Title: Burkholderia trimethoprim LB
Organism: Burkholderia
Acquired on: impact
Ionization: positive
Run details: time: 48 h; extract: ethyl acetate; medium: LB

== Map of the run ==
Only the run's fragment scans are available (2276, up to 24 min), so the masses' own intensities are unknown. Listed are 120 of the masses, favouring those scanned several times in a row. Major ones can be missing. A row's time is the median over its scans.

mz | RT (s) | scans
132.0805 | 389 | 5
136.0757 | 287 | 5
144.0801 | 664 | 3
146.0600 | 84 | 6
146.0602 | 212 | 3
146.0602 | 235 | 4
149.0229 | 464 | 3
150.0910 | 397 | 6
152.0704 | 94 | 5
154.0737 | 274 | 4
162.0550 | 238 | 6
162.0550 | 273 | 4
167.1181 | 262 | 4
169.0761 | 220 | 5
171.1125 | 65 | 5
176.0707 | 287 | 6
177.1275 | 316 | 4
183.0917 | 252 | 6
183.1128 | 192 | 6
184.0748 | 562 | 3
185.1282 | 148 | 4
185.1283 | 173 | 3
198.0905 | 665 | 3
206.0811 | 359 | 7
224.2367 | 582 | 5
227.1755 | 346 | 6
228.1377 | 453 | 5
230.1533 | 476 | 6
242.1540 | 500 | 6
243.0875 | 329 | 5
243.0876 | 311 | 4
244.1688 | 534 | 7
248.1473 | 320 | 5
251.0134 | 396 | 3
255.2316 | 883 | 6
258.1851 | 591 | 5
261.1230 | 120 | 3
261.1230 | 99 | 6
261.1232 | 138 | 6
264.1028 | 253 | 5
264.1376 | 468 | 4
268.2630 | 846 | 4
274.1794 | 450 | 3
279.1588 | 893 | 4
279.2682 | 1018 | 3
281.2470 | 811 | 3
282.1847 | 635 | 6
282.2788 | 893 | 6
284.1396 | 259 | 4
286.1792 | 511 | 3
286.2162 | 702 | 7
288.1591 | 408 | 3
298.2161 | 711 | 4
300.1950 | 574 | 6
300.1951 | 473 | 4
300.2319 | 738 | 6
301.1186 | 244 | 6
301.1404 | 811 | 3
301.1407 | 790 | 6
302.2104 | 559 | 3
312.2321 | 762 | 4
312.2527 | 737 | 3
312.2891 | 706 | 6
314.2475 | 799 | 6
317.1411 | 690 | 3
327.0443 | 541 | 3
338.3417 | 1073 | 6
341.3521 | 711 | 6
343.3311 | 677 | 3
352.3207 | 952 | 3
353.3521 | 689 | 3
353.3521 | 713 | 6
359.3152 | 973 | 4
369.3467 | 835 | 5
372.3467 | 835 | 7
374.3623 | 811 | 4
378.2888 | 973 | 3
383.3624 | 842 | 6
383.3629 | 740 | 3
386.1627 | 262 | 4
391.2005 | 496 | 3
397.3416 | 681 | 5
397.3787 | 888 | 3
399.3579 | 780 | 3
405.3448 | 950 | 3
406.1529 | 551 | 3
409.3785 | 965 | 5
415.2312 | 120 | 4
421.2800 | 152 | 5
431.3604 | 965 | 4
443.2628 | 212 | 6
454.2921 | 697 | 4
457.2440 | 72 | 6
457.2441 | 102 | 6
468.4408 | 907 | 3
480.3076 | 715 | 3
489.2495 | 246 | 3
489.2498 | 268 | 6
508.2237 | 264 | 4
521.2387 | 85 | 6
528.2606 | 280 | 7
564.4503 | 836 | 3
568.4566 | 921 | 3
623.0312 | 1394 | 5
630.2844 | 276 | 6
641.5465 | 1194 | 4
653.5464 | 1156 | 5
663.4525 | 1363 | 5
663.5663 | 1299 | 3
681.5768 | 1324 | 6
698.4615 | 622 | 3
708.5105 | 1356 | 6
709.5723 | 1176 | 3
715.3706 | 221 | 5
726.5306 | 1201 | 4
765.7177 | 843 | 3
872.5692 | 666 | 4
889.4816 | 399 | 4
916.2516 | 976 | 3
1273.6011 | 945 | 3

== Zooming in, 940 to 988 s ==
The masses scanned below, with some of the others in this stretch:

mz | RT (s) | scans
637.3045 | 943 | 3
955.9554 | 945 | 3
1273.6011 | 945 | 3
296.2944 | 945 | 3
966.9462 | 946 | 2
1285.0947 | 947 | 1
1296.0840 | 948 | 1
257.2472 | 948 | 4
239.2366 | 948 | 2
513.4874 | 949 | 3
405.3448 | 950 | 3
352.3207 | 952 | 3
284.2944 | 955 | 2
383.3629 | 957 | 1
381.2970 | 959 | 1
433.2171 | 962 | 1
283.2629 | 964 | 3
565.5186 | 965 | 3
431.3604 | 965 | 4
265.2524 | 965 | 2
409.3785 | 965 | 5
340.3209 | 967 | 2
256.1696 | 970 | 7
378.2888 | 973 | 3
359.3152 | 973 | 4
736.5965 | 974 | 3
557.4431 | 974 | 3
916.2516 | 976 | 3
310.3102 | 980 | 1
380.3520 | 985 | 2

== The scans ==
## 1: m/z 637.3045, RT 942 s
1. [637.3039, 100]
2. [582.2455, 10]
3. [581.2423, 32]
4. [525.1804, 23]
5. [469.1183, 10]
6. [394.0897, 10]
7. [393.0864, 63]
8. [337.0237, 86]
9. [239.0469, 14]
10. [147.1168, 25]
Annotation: Tentative composition C33H51O8P2+. (p = 0.58).
Candidates for C33H50O8P2 [M+H]+, with the chance of each: CC(C)(C)c1ccc(OP2(=O)OCC3(CO2)COP(=O)(Oc2ccc(C(C)(C)C)cc2C(C)(C)C)OC3)c(C(C)(C)C)c1, p=47%; none of these, p=53%
Peaks: 147.1168 C11H15+; 239.0469 C11H12O4P+; 337.0237 C11H15O8P2+; 393.0864 C15H23O8P2+; 469.1183 C21H27O8P2+; 525.1804 C25H35O8P2+; 581.2423 C29H43O8P2+ loss of C4H8; 637.3039 C33H51O8P2+ (precursor)

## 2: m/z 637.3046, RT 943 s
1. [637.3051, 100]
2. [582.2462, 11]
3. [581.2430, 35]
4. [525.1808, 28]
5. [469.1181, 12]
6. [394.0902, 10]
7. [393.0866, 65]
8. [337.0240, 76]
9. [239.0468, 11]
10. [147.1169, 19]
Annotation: Tentative composition C33H51O8P2+. (p = 0.58).
Candidates for C33H50O8P2 [M+H]+, with the chance of each: CC(C)(C)c1ccc(OP2(=O)OCC3(CO2)COP(=O)(Oc2ccc(C(C)(C)C)cc2C(C)(C)C)OC3)c(C(C)(C)C)c1, p=47%; none of these, p=53%
Peaks: 147.1169 C11H15+; 239.0468 C11H12O4P+; 393.0866 C15H23O8P2+; 469.1181 C21H27O8P2+; 525.1808 C25H35O8P2+; 581.2430 C29H43O8P2+ loss of C4H8; 637.3051 C33H51O8P2+ (precursor)

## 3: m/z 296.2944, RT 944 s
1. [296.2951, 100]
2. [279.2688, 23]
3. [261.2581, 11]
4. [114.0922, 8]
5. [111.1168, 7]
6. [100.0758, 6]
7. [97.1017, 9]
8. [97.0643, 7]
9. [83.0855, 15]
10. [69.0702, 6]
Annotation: Tentatively the lipid FA 19:1 amide (C19H37NO, [M+H]+). (p = 0.60).
Peaks: 69.0702 C5H9+; 83.0855 C6H11+; 97.0643 C6H9O+; 97.1017 C7H13+; 100.0758 C5H10NO+; 111.1168 C8H15+; 114.0922 C6H12NO+; 261.2581 C19H33+ loss of H2O + NH3; 279.2688 C19H35O+ loss of NH3; 296.2951 C19H38NO+ (precursor)

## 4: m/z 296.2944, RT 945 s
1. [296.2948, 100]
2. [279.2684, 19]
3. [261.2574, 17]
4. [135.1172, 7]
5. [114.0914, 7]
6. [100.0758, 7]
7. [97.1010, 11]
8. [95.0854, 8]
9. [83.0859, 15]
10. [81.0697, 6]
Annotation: Tentatively the lipid FA 19:1 amide (C19H37NO, [M+H]+). (p = 0.61).
Peaks: 81.0697 C6H9+; 83.0859 C6H11+; 95.0854 C7H11+; 97.1010 C7H13+; 100.0758 C5H10NO+; 114.0914 C6H12NO+; 135.1172 C10H15+; 261.2574 C19H33+ loss of H2O + NH3; 279.2684 C19H35O+ loss of NH3; 296.2948 C19H38NO+ (precursor)

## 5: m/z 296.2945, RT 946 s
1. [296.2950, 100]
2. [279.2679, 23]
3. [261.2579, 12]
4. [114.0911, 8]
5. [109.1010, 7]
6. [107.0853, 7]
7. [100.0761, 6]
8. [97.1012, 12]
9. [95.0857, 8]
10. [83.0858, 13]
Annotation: Tentatively the lipid FA 19:1 amide (C19H37NO, [M+H]+). (p = 0.61).
Peaks: 83.0858 C6H11+; 95.0857 C7H11+; 97.1012 C7H13+; 100.0761 C5H10NO+; 107.0853 C8H11+; 109.1010 C8H13+; 114.0911 C6H12NO+; 261.2579 C19H33+ loss of H2O + NH3; 279.2679 C19H35O+ loss of NH3; 296.2950 C19H38NO+ (precursor)

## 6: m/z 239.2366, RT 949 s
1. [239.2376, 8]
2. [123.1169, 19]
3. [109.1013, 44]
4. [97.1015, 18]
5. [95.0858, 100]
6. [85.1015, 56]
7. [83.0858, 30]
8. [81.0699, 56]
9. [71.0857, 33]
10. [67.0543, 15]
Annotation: The ion is C16H31O+. (p = 1.00). Class: Fatty Acyls. Possibly formed in the source.
Peaks: 67.0543 C5H7+; 71.0857 C5H11+; 81.0699 C6H9+; 83.0858 C6H11+; 85.1015 C6H13+; 95.0858 C7H11+; 97.1015 C7H13+; 109.1013 C8H13+; 123.1169 C9H15+; 239.2376 C16H31O+ (precursor)

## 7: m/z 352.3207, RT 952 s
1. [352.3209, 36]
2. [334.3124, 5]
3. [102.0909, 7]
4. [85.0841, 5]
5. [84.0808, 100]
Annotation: The ion is C22H42NO2+. (p = 0.99).
Peaks: 84.0808 C5H10N+; 102.0909 C5H12NO+; 352.3209 C22H42NO2+ (precursor)

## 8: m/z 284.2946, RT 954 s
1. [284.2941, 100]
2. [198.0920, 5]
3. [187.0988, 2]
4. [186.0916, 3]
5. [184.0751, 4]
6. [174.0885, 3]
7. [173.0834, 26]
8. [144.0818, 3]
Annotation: The ion is C18H38NO+. A better scan would help confirm this.

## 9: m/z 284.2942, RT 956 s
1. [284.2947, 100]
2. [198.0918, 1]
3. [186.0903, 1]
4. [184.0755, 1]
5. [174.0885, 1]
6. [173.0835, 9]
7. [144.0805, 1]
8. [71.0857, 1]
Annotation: The ion is C18H38NO+. A better scan would help confirm this.

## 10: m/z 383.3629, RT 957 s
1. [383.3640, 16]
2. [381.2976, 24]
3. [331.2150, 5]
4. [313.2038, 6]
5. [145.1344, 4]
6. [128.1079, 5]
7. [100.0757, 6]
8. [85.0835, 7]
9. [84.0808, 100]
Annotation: Tentative composition C23H47N2O2+. (p = 0.53).
Peaks: 84.0808 C5H10N+; 100.0757 C5H10NO+; 128.1079 C7H14NO+; 145.1344 C7H17N2O+; 383.3640 C23H47N2O2+ (precursor)

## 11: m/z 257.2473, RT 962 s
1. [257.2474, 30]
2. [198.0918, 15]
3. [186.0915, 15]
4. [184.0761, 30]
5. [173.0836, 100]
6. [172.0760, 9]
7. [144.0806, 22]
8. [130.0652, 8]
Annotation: No annotation.

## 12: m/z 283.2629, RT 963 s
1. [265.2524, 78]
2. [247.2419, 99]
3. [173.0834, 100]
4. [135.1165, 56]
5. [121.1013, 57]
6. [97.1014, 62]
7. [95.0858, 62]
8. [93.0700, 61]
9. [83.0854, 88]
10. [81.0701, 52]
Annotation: C18H35O2+; most likely C18H34O2 as [M+H]+. No structure assigned. (p = 0.71).
Peaks: 81.0701 C6H9+; 83.0854 C6H11+; 93.0700 C7H9+; 95.0858 C7H11+; 97.1014 C7H13+; 121.1013 C9H13+; 135.1165 C10H15+; 247.2419 C18H31+ loss of 2 H2O; 265.2524 C18H33O+ loss of H2O

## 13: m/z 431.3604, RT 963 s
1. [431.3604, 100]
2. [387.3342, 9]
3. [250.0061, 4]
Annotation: The ion is C25H48N2NaO2+. This ion alone may not settle the call. (p = 0.93).
Peaks: 387.3342 C23H44N2NaO+ loss of C2H4O; 431.3604 C25H48N2NaO2+ (precursor)

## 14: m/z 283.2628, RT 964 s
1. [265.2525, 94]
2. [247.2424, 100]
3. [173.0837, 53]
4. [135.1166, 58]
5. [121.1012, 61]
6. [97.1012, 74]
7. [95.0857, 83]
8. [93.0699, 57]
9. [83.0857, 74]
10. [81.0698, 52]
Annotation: The ion is C18H35O2+. (p = 1.00).
Peaks: 81.0698 C6H9+; 83.0857 C6H11+; 93.0699 C7H9+; 95.0857 C7H11+; 97.1012 C7H13+; 121.1012 C9H13+; 135.1166 C10H15+; 247.2424 C18H31+ loss of 2 H2O; 265.2525 C18H33O+ loss of H2O

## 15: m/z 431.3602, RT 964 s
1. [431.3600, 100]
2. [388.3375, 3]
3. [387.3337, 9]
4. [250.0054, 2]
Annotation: The ion is C25H48N2NaO2+. This ion alone may not settle the call. (p = 0.93).
Peaks: 387.3337 C23H44N2NaO+ loss of C2H4O; 431.3600 C25H48N2NaO2+ (precursor)

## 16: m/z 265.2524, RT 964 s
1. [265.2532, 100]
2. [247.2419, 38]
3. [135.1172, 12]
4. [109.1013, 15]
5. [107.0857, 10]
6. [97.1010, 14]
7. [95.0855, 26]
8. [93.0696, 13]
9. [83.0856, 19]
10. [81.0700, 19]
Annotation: Comes out with scan 12, and the two masses fit one molecule, C18H34O2, as [M+H]+ there and [M+H-H2O]+ here. The ion is then C18H33O+.
Peaks: 81.0700 C6H9+; 83.0856 C6H11+; 93.0696 C7H9+; 95.0855 C7H11+; 97.1010 C7H13+; 107.0857 C8H11+; 109.1013 C8H13+; 135.1172 C10H15+; 247.2419 C18H31+ loss of H2O; 265.2532 C18H33O+ (precursor)

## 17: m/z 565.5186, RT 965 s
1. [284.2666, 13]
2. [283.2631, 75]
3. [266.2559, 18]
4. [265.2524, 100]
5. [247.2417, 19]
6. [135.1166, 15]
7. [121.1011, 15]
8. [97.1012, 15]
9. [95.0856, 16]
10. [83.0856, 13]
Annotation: Appears at about the same time as scan 12, and together they fit one molecule, C18H34O2, as [M+H]+ there and [2M+H]+ here. That would make the ion C36H69O4+.
Peaks: 83.0856 C6H11+; 95.0856 C7H11+; 97.1012 C7H13+; 121.1011 C9H13+; 135.1166 C10H15+; 247.2417 C18H31+; 265.2524 C18H33O+; 283.2631 C18H35O2+

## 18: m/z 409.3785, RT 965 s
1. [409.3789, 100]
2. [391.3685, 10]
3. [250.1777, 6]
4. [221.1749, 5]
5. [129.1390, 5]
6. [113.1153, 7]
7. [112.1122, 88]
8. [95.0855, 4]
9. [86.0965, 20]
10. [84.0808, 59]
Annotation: The ion is C25H49N2O2+. (p = 0.95).
Peaks: 84.0808 C5H10N+; 86.0965 C5H12N+; 95.0855 C7H11+; 112.1122 C7H14N+; 129.1390 C7H17N2+; 391.3685 C25H47N2O+ loss of H2O; 409.3789 C25H49N2O2+ (precursor)

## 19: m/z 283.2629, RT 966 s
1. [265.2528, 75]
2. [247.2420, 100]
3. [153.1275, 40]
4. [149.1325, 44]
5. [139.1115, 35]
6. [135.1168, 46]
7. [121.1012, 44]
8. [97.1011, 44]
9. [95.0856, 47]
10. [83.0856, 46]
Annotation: The ion is C18H35O2+. (p = 1.00).
Peaks: 83.0856 C6H11+; 95.0856 C7H11+; 97.1011 C7H13+; 121.1012 C9H13+; 135.1168 C10H15+; 139.1115 C9H15O+; 149.1325 C11H17+; 153.1275 C10H17O+; 247.2420 C18H31+ loss of 2 H2O; 265.2528 C18H33O+ loss of H2O

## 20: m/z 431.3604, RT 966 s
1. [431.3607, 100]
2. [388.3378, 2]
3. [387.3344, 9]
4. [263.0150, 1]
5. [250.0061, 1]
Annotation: The ion is C25H48N2NaO2+. This ion alone may not settle the call. (p = 0.93).
Peaks: 387.3344 C23H44N2NaO+ loss of C2H4O; 431.3607 C25H48N2NaO2+ (precursor)

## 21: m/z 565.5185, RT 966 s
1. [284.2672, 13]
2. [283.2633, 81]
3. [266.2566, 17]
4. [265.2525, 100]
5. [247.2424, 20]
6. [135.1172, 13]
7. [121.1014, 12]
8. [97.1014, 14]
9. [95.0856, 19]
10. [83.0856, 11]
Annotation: Appears at about the same time as scan 12, and the two masses fit one molecule, C18H34O2, as [M+H]+ there and [2M+H]+ here. So this ion is probably C36H69O4+.
Peaks: 83.0856 C6H11+; 95.0856 C7H11+; 97.1014 C7H13+; 121.1014 C9H13+; 135.1172 C10H15+; 247.2424 C18H31+; 265.2525 C18H33O+; 283.2633 C18H35O2+

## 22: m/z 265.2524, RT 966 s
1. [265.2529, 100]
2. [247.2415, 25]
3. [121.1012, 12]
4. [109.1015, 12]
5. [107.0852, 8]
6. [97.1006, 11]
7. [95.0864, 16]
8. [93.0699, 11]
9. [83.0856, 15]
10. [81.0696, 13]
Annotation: Appears at about the same time as scan 12, and together they fit one molecule, C18H34O2, as [M+H]+ there and [M+H-H2O]+ here. That would make the ion C18H33O+.
Peaks: 81.0696 C6H9+; 83.0856 C6H11+; 93.0699 C7H9+; 95.0864 C7H11+; 97.1006 C7H13+; 107.0852 C8H11+; 109.1015 C8H13+; 121.1012 C9H13+; 247.2415 C18H31+ loss of H2O; 265.2529 C18H33O+ (precursor)

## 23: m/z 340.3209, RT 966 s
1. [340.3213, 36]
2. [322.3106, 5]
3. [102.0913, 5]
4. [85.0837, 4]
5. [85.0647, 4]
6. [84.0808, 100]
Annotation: C21H42NO2+; most likely C21H41NO2 as [M+H]+. No structure assigned. (p = 0.78).
Candidates for C21H41NO2 [M+H]+, with the chance of each: N-(4-oxopentyl)hexadecanamide, CCCCCCCCCCCCCCCC(=O)NCCCC(C)=O, p=44%; none of these, p=56%
Peaks: 84.0808 C5H10N+; 85.0647 C5H9O+; 102.0913 C5H12NO+; 322.3106 C21H40NO+ loss of H2O; 340.3213 C21H42NO2+ (precursor)

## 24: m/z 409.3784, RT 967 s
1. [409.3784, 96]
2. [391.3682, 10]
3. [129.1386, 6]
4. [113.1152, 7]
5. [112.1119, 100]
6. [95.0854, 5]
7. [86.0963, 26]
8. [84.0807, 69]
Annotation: The ion is C25H49N2O2+. (p = 0.95).
Peaks: 84.0807 C5H10N+; 86.0963 C5H12N+; 95.0854 C7H11+; 112.1119 C7H14N+; 129.1386 C7H17N2+; 391.3682 C25H47N2O+ loss of H2O; 409.3784 C25H49N2O2+ (precursor)

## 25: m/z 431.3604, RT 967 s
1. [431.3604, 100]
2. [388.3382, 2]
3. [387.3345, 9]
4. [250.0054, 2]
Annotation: The ion is C25H48N2NaO2+. This ion alone may not settle the call. (p = 0.93)

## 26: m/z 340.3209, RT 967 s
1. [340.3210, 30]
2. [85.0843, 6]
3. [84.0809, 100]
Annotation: C21H42NO2+; most likely C21H41NO2 as [M+H]+. No structure assigned. (p = 0.78).
Candidates for C21H41NO2 [M+H]+, with the chance of each: N-(4-oxopentyl)hexadecanamide, CCCCCCCCCCCCCCCC(=O)NCCCC(C)=O, p=44%; none of these, p=56%
Peaks: 84.0809 C5H10N+; 340.3210 C21H42NO2+ (precursor)

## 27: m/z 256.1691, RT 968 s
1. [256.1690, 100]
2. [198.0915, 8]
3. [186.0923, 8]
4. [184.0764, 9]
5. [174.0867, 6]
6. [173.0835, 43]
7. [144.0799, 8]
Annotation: The ion is C17H22NO+. (p = 1.00). Class: Quinolines and derivatives.
Peaks: 144.0799 C10H10N+; 173.0835 C11H11NO+•; 184.0764 C12H10NO+ loss of C5H12; 198.0915 C13H12NO+ loss of C4H10; 256.1690 C17H22NO+ (precursor)

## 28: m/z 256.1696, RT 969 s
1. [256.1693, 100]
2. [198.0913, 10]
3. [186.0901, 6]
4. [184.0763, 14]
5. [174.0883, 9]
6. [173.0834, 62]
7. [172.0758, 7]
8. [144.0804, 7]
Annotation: Neutral formula C17H21NO ([M+H]+); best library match 2-(2-Heptenyl)-3-methyl-4-quinolinol, SMILES O=c1c(C)c(CC=CCCCC)[nH]c2ccccc12. Belongs to Quinolines and derivatives.
Peaks: 144.0804 C10H10N+; 172.0758 C11H10NO+ (*Cc1[nH]c2ccccc2c(=O)c1C); 173.0834 C11H11NO+•; 184.0763 C12H10NO+ loss of C5H12; 186.0901 C12H12NO+ loss of C5H10; 198.0913 C13H12NO+ (*C=CCc1[nH]c2ccccc2c(=O)c1C); 256.1693 C17H22NO+ (precursor)

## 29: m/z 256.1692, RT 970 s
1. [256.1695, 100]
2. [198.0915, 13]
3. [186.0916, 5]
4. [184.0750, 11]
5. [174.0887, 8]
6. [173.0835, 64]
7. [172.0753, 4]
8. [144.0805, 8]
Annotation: Putatively 2-(2-Heptenyl)-3-methyl-4-quinolinol (C17H21NO, [M+H]+): CCCCC=CCc1[nH]c2ccccc2c(=O)c1C. Belongs to Organoheterocyclic compounds / Quinolines and derivatives.
Peaks: 144.0805 C10H10N+; 172.0753 C11H10NO+ (*Cc1[nH]c2ccccc2c(=O)c1C); 173.0835 C11H11NO+•; 184.0750 C12H10NO+ loss of C5H12; 186.0916 C12H12NO+ loss of C5H10; 198.0915 C13H12NO+ (*C=CCc1[nH]c2ccccc2c(=O)c1C); 256.1695 C17H22NO+ (precursor)

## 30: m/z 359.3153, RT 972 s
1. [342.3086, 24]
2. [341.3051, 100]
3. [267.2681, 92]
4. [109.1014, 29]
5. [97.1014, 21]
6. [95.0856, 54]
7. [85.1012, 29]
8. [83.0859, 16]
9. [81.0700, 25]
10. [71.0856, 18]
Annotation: Level 3: C21H42O4 | [M+H]+ | MG 18:0 or isomer. Class: monoacylglycerol.
Peaks: 71.0856 C5H11+; 81.0700 C6H9+; 83.0859 C6H11+; 85.1012 C6H13+; 95.0856 C7H11+; 97.1014 C7H13+; 109.1014 C8H13+; 267.2681 C18H35O+ loss of C3H8O3; 341.3051 C21H41O3+ loss of H2O

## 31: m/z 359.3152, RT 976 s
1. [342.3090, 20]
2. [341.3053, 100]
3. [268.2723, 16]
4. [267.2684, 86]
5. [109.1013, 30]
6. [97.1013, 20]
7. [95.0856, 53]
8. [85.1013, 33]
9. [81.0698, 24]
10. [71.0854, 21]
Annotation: [M+H]+ of MG 18:0, C21H42O4; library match, given at the level the spectrum supports. Class: monoacylglycerol.
Peaks: 71.0854 C5H11+; 81.0698 C6H9+; 85.1013 C6H13+; 95.0856 C7H11+; 97.1013 C7H13+; 109.1013 C8H13+; 267.2684 C18H35O+ loss of C3H8O3; 341.3053 C21H41O3+ loss of H2O

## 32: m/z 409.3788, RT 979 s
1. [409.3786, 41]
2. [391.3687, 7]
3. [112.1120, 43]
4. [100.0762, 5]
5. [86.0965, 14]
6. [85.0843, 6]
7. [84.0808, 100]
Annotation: The ion is C25H49N2O2+. (p = 0.95).
Peaks: 84.0808 C5H10N+; 86.0965 C5H12N+; 100.0762 C5H10NO+; 112.1120 C7H14N+; 391.3687 C25H47N2O+ loss of H2O; 409.3786 C25H49N2O2+ (precursor)

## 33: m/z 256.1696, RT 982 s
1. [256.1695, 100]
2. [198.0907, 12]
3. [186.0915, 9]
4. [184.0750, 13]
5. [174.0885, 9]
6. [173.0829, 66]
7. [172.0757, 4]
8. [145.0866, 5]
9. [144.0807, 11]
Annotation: 2-(2-Heptenyl)-3-methyl-4-quinolinol, C17H21NO, [M+H]+, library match (level 2). SMILES CCCCC=CCc1[nH]c2ccccc2c(=O)c1C. Compound class: Organoheterocyclic compounds > Quinolines and derivatives.
Peaks: 144.0807 C10H10N+; 172.0757 C11H10NO+ (*Cc1[nH]c2ccccc2c(=O)c1C); 173.0829 C11H11NO+•; 184.0750 C12H10NO+ loss of C5H12; 186.0915 C12H12NO+ loss of C5H10; 198.0907 C13H12NO+ (*C=CCc1[nH]c2ccccc2c(=O)c1C); 256.1695 C17H22NO+ (precursor)

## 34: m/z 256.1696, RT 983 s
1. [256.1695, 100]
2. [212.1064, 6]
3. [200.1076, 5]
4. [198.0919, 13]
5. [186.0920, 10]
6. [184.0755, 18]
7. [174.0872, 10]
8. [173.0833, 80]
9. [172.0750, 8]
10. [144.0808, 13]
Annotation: 2-(2-Heptenyl)-3-methyl-4-quinolinol, C17H21NO, [M+H]+, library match (level 2). SMILES C(C)CCC=CCc1[nH]c2ccccc2c(=O)c1C. Belongs to Organoheterocyclic compounds > Quinolines and derivatives.
Peaks: 144.0808 C10H10N+; 172.0750 C11H10NO+ (*Cc1[nH]c2ccccc2c(=O)c1C); 173.0833 C11H11NO+•; 184.0755 C12H10NO+ loss of C5H12; 186.0920 C12H12NO+ loss of C5H10; 198.0919 C13H12NO+ (*C=CCc1[nH]c2ccccc2c(=O)c1C); 200.1076 C13H14NO+ (*C=CCc1[nH]c2ccccc2c(=O)c1C); 212.1064 C14H14NO+ loss of C3H8; 256.1695 C17H22NO+ (precursor)

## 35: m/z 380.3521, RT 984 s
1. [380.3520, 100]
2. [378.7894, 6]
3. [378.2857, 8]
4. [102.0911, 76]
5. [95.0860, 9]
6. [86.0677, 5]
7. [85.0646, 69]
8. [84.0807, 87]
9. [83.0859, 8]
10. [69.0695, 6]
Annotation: The ion is C24H46NO2+. (p = 0.99).
Peaks: 69.0695 C5H9+; 83.0859 C6H11+; 84.0807 C5H10N+; 85.0646 C5H9O+; 95.0860 C7H11+; 102.0911 C5H12NO+; 380.3520 C24H46NO2+ (precursor)

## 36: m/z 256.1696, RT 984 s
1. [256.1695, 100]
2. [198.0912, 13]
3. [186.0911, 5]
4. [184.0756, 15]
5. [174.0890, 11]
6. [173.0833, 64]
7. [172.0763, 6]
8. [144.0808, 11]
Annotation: 2-(2-Heptenyl)-3-methyl-4-quinolinol, C17H21NO, [M+H]+, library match (level 2). SMILES CCCCC=CCc1[nH]c2ccccc2c(=O)c1C. Belongs to Organoheterocyclic compounds / Quinolines and derivatives.
Peaks: 144.0808 C10H10N+; 172.0763 C11H10NO+ (*Cc1[nH]c2ccccc2c(=O)c1C); 173.0833 C11H11NO+•; 184.0756 C12H10NO+ loss of C5H12; 186.0911 C12H12NO+ loss of C5H10; 198.0912 C13H12NO+ (*C=CCc1[nH]c2ccccc2c(=O)c1C); 256.1695 C17H22NO+ (precursor)

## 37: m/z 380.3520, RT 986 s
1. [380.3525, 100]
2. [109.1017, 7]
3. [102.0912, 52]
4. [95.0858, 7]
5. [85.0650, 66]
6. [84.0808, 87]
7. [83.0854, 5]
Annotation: The ion is C24H46NO2+. (p = 0.99).
Peaks: 83.0854 C6H11+; 84.0808 C5H10N+; 85.0650 C5H9O+; 95.0858 C7H11+; 102.0912 C5H12NO+; 109.1017 C8H13+; 380.3525 C24H46NO2+ (precursor)

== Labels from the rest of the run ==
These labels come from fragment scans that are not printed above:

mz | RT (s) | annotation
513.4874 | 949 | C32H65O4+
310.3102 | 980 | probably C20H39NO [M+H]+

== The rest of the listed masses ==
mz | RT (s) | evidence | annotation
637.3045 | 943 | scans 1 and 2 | tentatively C33H51O8P2+
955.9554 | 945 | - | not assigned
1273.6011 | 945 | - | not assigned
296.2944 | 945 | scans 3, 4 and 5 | tentatively FA 19:1 amide, C19H37NO [M+H]+, usually a lab contaminant
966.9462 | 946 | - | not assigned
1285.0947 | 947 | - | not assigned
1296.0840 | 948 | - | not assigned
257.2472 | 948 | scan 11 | not assigned
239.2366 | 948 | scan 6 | C16H31O+
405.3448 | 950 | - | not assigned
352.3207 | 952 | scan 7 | C22H42NO2+
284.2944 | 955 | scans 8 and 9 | probably C18H38NO+
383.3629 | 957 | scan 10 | tentatively C23H47N2O2+
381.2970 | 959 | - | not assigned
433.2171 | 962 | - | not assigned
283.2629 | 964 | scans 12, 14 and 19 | probably C18H34O2 [M+H]+
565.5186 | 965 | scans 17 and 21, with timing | probably [2M+H]+ of the molecule that gives 283.2629 (C18H34O2)
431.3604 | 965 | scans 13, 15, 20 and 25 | probably C25H48N2NaO2+
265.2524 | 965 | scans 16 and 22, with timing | probably [M+H-H2O]+ of the molecule that gives 283.2629 (C18H34O2)
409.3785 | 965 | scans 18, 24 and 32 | C25H49N2O2+
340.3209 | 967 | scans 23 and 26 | probably C21H41NO2 [M+H]+
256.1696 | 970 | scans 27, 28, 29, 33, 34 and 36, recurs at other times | putatively 2-(2-Heptenyl)-3-methyl-4-quinolinol, C17H21NO [M+H]+ (perhaps background, or a peak's tail)
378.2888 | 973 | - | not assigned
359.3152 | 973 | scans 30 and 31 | putatively MG 18:0, C21H42O4 [M+H]+
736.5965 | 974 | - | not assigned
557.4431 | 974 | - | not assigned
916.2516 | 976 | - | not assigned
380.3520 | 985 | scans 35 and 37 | C24H46NO2+

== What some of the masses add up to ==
- At 964 s, 3 masses probably come from one molecule, C18H34O2: 283.2629 [M+H]+, 265.2524 [M+H-H2O]+ and 565.5186 [2M+H]+.